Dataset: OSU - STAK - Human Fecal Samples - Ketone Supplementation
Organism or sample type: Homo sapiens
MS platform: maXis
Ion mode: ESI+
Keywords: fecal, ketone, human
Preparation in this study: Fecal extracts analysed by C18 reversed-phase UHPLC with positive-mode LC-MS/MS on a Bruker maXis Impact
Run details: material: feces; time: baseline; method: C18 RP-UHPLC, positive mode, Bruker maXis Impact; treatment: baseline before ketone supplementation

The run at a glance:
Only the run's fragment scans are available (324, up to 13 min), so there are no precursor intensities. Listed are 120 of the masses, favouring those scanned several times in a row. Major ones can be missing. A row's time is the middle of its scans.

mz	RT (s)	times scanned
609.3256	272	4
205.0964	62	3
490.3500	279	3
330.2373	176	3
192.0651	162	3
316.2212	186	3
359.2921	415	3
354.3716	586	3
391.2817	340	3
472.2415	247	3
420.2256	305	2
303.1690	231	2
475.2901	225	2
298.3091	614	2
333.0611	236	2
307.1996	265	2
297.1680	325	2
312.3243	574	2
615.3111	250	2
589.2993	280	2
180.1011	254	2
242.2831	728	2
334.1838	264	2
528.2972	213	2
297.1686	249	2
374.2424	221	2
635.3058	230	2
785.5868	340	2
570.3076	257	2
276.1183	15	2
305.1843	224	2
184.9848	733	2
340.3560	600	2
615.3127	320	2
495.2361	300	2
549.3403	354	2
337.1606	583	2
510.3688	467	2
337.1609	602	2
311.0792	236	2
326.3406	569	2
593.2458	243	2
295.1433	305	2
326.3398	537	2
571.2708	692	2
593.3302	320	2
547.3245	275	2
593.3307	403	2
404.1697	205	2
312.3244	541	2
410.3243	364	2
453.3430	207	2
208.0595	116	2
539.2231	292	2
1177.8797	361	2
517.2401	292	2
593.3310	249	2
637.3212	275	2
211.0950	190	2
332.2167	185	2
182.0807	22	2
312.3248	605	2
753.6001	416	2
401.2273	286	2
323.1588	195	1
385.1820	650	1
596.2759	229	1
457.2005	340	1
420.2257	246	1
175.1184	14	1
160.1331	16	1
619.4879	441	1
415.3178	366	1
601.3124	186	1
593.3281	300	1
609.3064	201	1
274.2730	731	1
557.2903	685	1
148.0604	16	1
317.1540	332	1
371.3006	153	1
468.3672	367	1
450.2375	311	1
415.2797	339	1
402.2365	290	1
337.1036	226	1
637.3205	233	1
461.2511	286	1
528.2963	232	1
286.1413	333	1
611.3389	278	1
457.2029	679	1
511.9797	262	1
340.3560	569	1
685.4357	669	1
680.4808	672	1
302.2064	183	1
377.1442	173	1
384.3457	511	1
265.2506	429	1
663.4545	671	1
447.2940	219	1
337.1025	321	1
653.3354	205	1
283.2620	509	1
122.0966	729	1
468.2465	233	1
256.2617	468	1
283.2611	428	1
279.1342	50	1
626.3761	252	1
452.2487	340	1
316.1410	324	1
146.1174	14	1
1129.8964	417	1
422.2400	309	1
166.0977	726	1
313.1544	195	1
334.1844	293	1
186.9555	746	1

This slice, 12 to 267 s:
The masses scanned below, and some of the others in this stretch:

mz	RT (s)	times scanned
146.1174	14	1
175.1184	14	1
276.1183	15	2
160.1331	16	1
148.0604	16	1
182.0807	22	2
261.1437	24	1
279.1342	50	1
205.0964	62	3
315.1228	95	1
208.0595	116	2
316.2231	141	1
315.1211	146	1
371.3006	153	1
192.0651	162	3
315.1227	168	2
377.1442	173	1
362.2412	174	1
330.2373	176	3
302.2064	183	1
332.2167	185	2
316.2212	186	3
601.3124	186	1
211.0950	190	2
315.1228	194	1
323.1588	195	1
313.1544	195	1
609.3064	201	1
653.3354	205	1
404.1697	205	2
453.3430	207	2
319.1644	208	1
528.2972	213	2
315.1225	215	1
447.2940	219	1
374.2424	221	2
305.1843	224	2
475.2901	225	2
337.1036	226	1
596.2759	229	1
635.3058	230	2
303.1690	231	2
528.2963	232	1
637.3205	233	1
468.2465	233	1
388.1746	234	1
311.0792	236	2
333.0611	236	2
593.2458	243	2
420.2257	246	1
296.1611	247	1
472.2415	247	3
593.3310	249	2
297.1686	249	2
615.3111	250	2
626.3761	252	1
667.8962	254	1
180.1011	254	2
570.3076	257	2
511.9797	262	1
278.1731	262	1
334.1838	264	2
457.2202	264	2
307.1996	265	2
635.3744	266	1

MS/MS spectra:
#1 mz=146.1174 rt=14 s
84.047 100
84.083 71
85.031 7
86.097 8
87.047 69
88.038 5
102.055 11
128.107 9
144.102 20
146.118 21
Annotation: Composition C7H16NO2+; not identified further. This scan alone may not settle the call. Some main peaks are unassigned, so the spectrum may be mixed.

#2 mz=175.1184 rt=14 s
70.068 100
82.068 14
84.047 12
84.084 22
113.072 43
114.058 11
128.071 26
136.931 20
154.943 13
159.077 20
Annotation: Composition C6H15N4O2+; not identified further. This scan alone may not settle the call. Some main peaks are unassigned, so the spectrum may be mixed.

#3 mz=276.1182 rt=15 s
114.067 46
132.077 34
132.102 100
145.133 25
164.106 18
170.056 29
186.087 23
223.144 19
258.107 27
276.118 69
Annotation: Ion formula probably C10H18N3O6+. This spectrum alone may not be enough to confirm it. Estimated probability 0.60.

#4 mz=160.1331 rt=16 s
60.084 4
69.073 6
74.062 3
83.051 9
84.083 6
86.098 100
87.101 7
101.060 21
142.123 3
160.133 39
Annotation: Composition C8H18NO2+; not identified further. This scan alone may not settle the call. Some main peaks are unassigned, so the spectrum may be mixed.

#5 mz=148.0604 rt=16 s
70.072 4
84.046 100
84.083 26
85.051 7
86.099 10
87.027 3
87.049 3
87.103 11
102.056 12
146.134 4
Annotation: Composition C5H10NO4+; not identified further. This scan alone may not settle the call. Some main peaks are unassigned, so the spectrum may be mixed.

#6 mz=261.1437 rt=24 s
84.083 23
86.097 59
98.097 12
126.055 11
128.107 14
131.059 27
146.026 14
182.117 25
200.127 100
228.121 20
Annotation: Fragments: 200.127 C10H18NO3+, 182.117 C10H16NO2+, 128.107 C7H14NO+, 86.097 C5H12N+. Ion formula probably C11H21N2O5+. Estimated probability 0.86.

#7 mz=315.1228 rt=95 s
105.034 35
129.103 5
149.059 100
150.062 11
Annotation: Fragments: 149.059 C9H9O2+, 105.034 C7H5O+. [M+H]+ of C18H18O5, probably Diethylene glycol dibenzoate, O=C(OCCOCCOC(=O)c1ccccc1)c1ccccc1. Estimated probability 0.84.
Possible structures for C18H18O5 [M+H]+ (probability):
- Diethylene glycol dibenzoate, O=C(OCCOCCOC(=O)c1ccccc1)c1ccccc1, p=0.84
- other, p=0.16

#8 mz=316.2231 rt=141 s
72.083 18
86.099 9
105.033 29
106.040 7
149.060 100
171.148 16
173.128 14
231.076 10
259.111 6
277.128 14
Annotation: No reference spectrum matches. Candidate ion formulas, none certain: C20H30NO2+, score 0.15.

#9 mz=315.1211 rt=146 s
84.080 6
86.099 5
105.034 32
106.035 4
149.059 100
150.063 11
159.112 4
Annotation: Fragment formulas: 149.059 C9H9O2+, 105.034 C7H5O+. [M+H]+ of C18H18O5, probably Diethylene glycol dibenzoate, O=C(OCCOCCOC(=O)c1ccccc1)c1ccccc1. Estimated probability 0.84.
Possible structures for C18H18O5 [M+H]+ (probability):
- Diethylene glycol dibenzoate, O=C(OCCOCCOC(=O)c1ccccc1)c1ccccc1, p=0.84
- other, p=0.16

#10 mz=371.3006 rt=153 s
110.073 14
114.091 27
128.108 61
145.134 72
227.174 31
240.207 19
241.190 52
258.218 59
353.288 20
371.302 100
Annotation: Assigned product ions: 258.218 C13H28N3O2+, 241.190 C13H25N2O2+, 145.134 C7H17N2O+, 128.108 C7H14NO+. Likely formula C19H38N4O3 ([M+H]+, ion C19H39N4O3+). Estimated probability 0.89.

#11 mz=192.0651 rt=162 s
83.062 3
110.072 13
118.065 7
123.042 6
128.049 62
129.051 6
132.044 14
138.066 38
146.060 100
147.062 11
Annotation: Losses: CH2O2 (formic acid (or H2O + CO)) to 146.060. Level 3: C10H9NO3 | [M+H]+ | (2-oxo-2,3-dihydro-1H-indol-3-yl)acetic acid or isomer | O=C(O)CC1C(O)=Nc2ccccc21 The isomer 2-oxo-1,2,3,4-tetrahydroquinoline-4-carboxylic acid (O=C1CC(C(=O)O)c2ccccc2N1) fits about as well. (Organoheterocyclic compounds > Indoles and derivatives)

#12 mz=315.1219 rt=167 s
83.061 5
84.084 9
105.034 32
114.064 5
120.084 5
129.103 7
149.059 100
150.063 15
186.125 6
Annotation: Tentatively Diethylene glycol dibenzoate, O=C(OCCOCCOC(=O)c1ccccc1)c1ccccc1 (C18H18O5, [M+H]+). This scan alone may not settle the call. Estimated probability 0.62.
Possible structures for C18H18O5 [M+H]+ (probability):
- Diethylene glycol dibenzoate, O=C(OCCOCCOC(=O)c1ccccc1)c1ccccc1, p=0.62
- other, p=0.38

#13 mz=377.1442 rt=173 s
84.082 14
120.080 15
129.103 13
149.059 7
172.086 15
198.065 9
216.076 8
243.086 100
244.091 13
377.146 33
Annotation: Assigned ions: 172.086 C10H10N3+, 120.080 C8H10N+, 84.082 C5H10N+. [M+H]+ of C17H20N4O6, probably Riboflavin, Cc1cc2nc3c(=O)[nH]c(=O)nc-3n(CC(O)C(O)C(O)CO)c2cc1C. Estimated probability 0.79. Class: Pteridines and derivatives.
Possible structures for C17H20N4O6 [M+H]+ (probability):
- Riboflavin, Cc1cc2nc3c(=O)[nH]c(=O)nc-3n(CC(O)C(O)C(O)CO)c2cc1C, p=0.79
- Cc1cc2nc3[nH]c(=O)n(CC(O)C(O)C(O)CO)c(=O)c3nc2cc1C, p=0.07
- Cc1cc2nc(-c3nnco3)c(=O)n(CC(O)C(O)C(O)CO)c2cc1C, p=0.05
- other, p=0.09

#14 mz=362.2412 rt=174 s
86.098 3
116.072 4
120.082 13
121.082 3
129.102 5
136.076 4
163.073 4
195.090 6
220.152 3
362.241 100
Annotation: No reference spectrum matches. No confident formula.

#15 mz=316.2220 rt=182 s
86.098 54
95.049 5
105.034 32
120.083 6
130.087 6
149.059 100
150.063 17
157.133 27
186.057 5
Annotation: Peaks explained: 157.133 C8H17N2O+, 149.059 C9H9O2+, 105.034 C7H5O+. Likely formula C15H29N3O4 ([M+H]+, ion C15H30N3O4+). Estimated probability 0.95.
Possible structures for C15H29N3O4 [M+H]+ (probability):
- Ala-Leu-Leu, CC(C)CC(NC(=O)C(CC(C)C)NC(=O)C(C)N)C(=O)O, p=0.12
- Ala-Leu-Ile, CCC(C)C(NC(=O)C(CC(C)C)NC(=O)C(C)N)C(=O)O, p=0.05
- Ala-Ile-Ile, CCC(C)C(NC(=O)C(NC(=O)C(C)N)C(C)CC)C(=O)O, p=0.04
- Ala-Ile-Leu, CCC(C)C(NC(=O)C(C)N)C(=O)NC(CC(C)C)C(=O)O, p=0.04
- other, p=0.75

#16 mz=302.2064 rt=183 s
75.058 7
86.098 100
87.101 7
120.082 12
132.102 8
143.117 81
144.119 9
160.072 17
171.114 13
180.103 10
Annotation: Ion formula probably C14H28N3O4+. This scan alone may not settle the call.

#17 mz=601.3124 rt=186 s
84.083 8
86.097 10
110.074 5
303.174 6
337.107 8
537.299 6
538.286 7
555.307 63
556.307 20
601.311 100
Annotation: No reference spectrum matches. No confident formula. Losses from the precursor: CH2O2 to 555.307. Low-mass fragments fit 86.097 C5H12N+. Often a marker: 86.097 (leucine or isoleucine immonium); isomers are possible.

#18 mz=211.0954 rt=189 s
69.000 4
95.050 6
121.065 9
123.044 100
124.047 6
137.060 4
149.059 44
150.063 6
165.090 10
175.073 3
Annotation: Assigned ions: 165.090 C10H13O2+, 149.059 C9H9O2+, 123.044 C7H7O2+, 121.065 C8H9O+, 95.050 C6H7O+. Tentatively O=C(O)CCCCc1cc(O)cc(O)c1 (C11H14O4, [M+H]+). Estimated probability 0.59.
Possible structures for C11H14O4 [M+H]+ (probability):
- O=C(O)CCCCc1cc(O)cc(O)c1, p=0.59
- 5-34DiHydroxyPhenylValeric acid, O=C(O)CCCCc1ccc(O)c(O)c1, p=0.06
- other, p=0.35

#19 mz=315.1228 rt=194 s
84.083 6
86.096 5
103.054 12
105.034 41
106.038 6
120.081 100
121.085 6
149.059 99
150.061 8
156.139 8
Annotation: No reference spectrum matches. No confident formula. Low-mass fragments fit 120.081 C8H10N+, 103.054 C8H7+. Often a marker: 120.081 (phenylalanine immonium); isomers are possible.

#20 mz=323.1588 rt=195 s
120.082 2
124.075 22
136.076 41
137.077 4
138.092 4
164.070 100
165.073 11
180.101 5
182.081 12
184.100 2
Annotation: Peaks explained: 182.081 C9H12NO3+, 164.070 C9H10NO2+, 136.076 C8H10NO+, 124.075 C7H10NO+. Ion formula probably C16H23N2O5+. Estimated probability 0.51.

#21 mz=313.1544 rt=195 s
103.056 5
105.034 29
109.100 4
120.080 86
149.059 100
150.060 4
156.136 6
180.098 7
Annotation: Fragment formulas: 149.059 C9H9O2+, 120.080 C8H10N+, 109.100 C8H13+, 105.034 C7H5O+. Tentatively Phe-Phe, NC(Cc1ccccc1)C(=O)NC(Cc1ccccc1)C(=O)O or a related isomer (C18H20N2O3, [M+H]+). Estimated probability 0.63. Class: Carboxylic acids and derivatives.

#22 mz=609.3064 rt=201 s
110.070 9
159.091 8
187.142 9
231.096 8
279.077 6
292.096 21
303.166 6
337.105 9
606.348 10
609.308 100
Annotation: Ion formula probably C26H50NaO14+. This ion alone may not settle the call.

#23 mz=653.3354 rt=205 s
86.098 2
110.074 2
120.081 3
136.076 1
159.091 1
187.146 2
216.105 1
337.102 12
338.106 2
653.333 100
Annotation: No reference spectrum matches. No confident formula. Low-mass fragments fit 136.076 C8H10NO+, 120.081 C8H10N+, 86.098 C5H12N+. Often a marker: 120.081 (phenylalanine immonium); isomers are possible.

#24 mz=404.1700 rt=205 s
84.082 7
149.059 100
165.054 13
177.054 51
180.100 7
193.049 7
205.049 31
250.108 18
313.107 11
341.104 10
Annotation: Assigned product ions: 177.054 C10H9O3+, 149.059 C9H9O2+. Composition C21H26NO7+; not identified further. Estimated probability 0.99.

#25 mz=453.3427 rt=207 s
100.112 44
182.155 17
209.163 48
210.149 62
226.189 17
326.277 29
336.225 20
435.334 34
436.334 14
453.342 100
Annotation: Peaks explained: 210.149 C12H20NO2+, 209.163 C12H21N2O+. Composition C24H45N4O4+; not identified further. Estimated probability 1.00. Class: Lactams.

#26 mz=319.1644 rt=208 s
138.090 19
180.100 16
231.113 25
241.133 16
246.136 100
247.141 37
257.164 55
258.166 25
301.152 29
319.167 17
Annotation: Assigned product ions: 301.152 C17H21N2O3+, 257.164 C16H21N2O+, 231.113 C13H15N2O2+. Ion formula probably C17H23N2O4+. Estimated probability 0.71.

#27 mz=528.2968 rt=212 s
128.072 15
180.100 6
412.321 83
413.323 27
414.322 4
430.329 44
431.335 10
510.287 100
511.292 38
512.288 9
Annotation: Fragment formulas: 510.287 C27H44NO6S+, 430.329 C27H44NO3+, 414.322 C23H44NO5+, 412.321 C24H46NO2S+, 180.100 C10H14NO2+. Likely formula C27H45NO7S ([M+H]+, ion C27H46NO7S+). Estimated probability 0.96. Class: Steroids and steroid derivatives.

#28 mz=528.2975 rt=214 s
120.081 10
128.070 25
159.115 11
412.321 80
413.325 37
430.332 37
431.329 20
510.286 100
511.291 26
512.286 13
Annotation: Fragments: 510.286 C27H44NO6S+, 430.332 C27H44NO3+, 412.321 C24H46NO2S+. Likely formula C27H45NO7S ([M+H]+, ion C27H46NO7S+). Estimated probability 0.92. Class: Steroids and steroid derivatives.

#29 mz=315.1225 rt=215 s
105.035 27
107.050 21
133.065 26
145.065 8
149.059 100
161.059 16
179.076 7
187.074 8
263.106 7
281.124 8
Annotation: [M+H]+ of C18H18O5, probably Diethylene glycol dibenzoate, O=C(OCCOCCOC(=O)c1ccccc1)c1ccccc1. Estimated probability 0.87. Class: Benzene and substituted derivatives.
Possible structures for C18H18O5 [M+H]+ (probability):
- Diethylene glycol dibenzoate, O=C(OCCOCCOC(=O)c1ccccc1)c1ccccc1, p=0.87
- other, p=0.13

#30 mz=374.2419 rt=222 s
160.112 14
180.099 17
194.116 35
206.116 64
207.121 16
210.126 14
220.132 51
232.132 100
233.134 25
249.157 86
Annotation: Peaks explained: 249.157 C14H21N2O2+, 232.132 C14H18NO2+, 220.132 C13H18NO2+, 206.116 C12H16NO2+, 194.116 C11H16NO2+, 160.112 C11H14N+. Likely formula C21H31N3O3 ([M+H]+, ion C21H32N3O3+). Estimated probability 0.84.

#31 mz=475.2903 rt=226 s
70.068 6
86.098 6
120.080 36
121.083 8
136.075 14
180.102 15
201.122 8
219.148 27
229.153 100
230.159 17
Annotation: Peaks explained: 229.153 C11H21N2O3+, 219.148 C13H19N2O+, 120.080 C8H10N+. Likely formula C25H38N4O5 ([M+H]+, ion C25H39N4O5+). Estimated probability 0.96.
Possible structures for C25H38N4O5 [M+H]+ (probability):
- CCC(C)C(NC(=O)C1CCCN1C(=O)C(Cc1ccccc1)NC(=O)C(N)C(C)C)C(=O)O (in silico), p=0.12
- CC(C)CC(NC(=O)C1CCCN1C(=O)C(Cc1ccccc1)NC(=O)C(N)C(C)C)C(=O)O (in silico), p=0.05
- other, p=0.83

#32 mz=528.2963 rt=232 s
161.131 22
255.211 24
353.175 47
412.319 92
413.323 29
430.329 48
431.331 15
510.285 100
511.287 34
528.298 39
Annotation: Likely formula C27H45NO7S ([M+H]+, ion C27H46NO7S+). Estimated probability 0.90. Class: Steroids and steroid derivatives. This scan alone may not settle the call.

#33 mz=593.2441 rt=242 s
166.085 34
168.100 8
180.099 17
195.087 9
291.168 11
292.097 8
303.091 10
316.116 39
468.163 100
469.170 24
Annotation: Assigned product ions: 468.163 C26H24F2NO5+, 166.085 C9H12NO2+. C33H35F2N2O6+ fits the precursor's mass; [M+H]+ of C33H34F2N2O6. Structure not assigned.

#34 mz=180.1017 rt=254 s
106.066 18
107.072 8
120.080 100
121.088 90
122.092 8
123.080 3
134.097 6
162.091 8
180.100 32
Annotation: Assigned product ions: 162.091 C10H12NO+, 134.097 C9H12N+, 120.080 C8H10N+, 106.066 C7H8N+. Composition C10H14NO2+; not identified further. Estimated probability 1.00. Class: Pyridines and derivatives.

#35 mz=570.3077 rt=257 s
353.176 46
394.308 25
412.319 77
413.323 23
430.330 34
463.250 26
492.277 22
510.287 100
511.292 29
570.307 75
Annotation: Fragments: 510.287 C27H44NO6S+, 412.319 C27H42NO2+, 353.176 C19H29O4S+. Likely formula C29H47NO8S ([M+H]+, ion C29H48NO8S+). Estimated probability 0.90. Class: Steroids and steroid derivatives.

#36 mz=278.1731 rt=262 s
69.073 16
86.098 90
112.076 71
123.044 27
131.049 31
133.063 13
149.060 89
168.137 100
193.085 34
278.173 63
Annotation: Assigned ions: 193.085 C11H13O3+, 168.137 C10H18NO+, 149.060 C9H9O2+, 131.049 C9H7O+, 123.044 C7H7O2+, 112.076 C6H10NO+. [M+H]+ of C16H23NO3, probably O=C(CCCCc1ccc(O)c(O)c1)N1CCCCC1. Estimated probability 0.75. Class: Piperidines.
Possible structures for C16H23NO3 [M+H]+ (probability):
- O=C(CCCCc1ccc(O)c(O)c1)N1CCCCC1, p=0.75
- other, p=0.25

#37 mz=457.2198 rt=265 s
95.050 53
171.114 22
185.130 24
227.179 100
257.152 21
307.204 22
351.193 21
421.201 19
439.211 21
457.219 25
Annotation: Ion formula probably C26H33O7+. Estimated probability 0.54.

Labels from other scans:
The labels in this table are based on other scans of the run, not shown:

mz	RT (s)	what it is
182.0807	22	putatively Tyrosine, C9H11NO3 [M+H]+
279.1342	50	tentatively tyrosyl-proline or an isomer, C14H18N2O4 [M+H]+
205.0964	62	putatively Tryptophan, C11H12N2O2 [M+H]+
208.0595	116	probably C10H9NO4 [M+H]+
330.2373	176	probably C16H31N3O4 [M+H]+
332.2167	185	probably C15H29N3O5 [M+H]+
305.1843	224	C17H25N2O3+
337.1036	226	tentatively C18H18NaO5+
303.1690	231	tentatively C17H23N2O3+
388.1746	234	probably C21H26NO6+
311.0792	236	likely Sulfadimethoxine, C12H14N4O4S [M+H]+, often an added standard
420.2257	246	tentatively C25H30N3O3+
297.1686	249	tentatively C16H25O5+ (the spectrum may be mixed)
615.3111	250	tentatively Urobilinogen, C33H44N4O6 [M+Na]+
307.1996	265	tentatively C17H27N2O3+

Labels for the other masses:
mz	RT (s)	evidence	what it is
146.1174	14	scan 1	probably C7H16NO2+ (the spectrum may be mixed)
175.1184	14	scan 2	probably C6H15N4O2+ (the spectrum may be mixed)
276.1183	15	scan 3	tentatively C10H18N3O6+
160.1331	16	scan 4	probably C8H18NO2+ (the spectrum may be mixed)
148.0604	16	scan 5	probably C5H10NO4+ (the spectrum may be mixed)
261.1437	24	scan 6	tentatively C11H21N2O5+
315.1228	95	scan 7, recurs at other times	likely Diethylene glycol dibenzoate, C18H18O5 [M+H]+, usually a lab contaminant (perhaps background, or a peak's tail)
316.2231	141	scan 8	unknown
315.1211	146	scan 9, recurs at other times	likely Diethylene glycol dibenzoate, C18H18O5 [M+H]+, usually a lab contaminant (perhaps background, or a peak's tail)
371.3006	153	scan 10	probably C19H38N4O3 [M+H]+
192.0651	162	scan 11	tentatively (2-oxo-2,3-dihydro-1H-indol-3-yl)acetic acid or an isomer, C10H9NO3 [M+H]+
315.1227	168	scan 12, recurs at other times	tentatively Diethylene glycol dibenzoate, C18H18O5 [M+H]+, usually a lab contaminant (perhaps background, or a peak's tail)
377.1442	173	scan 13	likely Riboflavin, C17H20N4O6 [M+H]+
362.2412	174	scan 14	unknown
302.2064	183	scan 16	tentatively C14H28N3O4+
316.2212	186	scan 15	probably C15H29N3O4 [M+H]+
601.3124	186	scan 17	unknown
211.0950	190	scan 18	tentatively O=C(O)CCCCc1cc(O)cc(O)c1, C11H14O4 [M+H]+
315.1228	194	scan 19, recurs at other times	unknown (perhaps background, or a peak's tail)
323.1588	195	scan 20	tentatively C16H23N2O5+
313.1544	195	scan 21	tentatively Phe-Phe or an isomer, C18H20N2O3 [M+H]+
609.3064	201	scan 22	tentatively C26H50NaO14+
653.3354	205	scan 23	unknown
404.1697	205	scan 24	C21H26NO7+
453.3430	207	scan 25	C24H45N4O4+
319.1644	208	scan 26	tentatively C17H23N2O4+
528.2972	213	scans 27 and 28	probably C27H45NO7S [M+H]+
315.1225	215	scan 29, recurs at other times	likely Diethylene glycol dibenzoate, C18H18O5 [M+H]+, usually a lab contaminant (perhaps background, or a peak's tail)
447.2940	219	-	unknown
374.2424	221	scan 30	probably C21H31N3O3 [M+H]+
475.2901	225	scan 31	probably C25H38N4O5 [M+H]+
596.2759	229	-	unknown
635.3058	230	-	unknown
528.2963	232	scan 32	probably C27H45NO7S [M+H]+
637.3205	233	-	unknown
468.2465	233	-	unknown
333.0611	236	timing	probably [M+Na]+ of the molecule that gives 311.0792 (likely Sulfadimethoxine), often an added standard
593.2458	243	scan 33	probably C33H34F2N2O6 [M+H]+
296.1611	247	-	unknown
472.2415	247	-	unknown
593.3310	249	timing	probably [M+H]+ of the molecule that gives 615.3111 (tentatively Urobilinogen)
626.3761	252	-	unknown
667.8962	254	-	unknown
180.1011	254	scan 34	C10H14NO2+
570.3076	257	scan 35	probably C29H47NO8S [M+H]+
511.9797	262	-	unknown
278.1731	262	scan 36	likely O=C(CCCCc1ccc(O)c(O)c1)N1CCCCC1, C16H23NO3 [M+H]+
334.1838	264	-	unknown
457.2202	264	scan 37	tentatively C26H33O7+
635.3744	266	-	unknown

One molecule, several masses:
- At 236 s, 2 masses probably come from one molecule, likely Sulfadimethoxine (C12H14N4O4S), often an added standard: 311.0792 [M+H]+ and 333.0611 [M+Na]+.
- At 250 s, 2 masses probably come from one molecule, tentatively Urobilinogen (C33H44N4O6): 615.3111 [M+Na]+ and 593.3310 [M+H]+.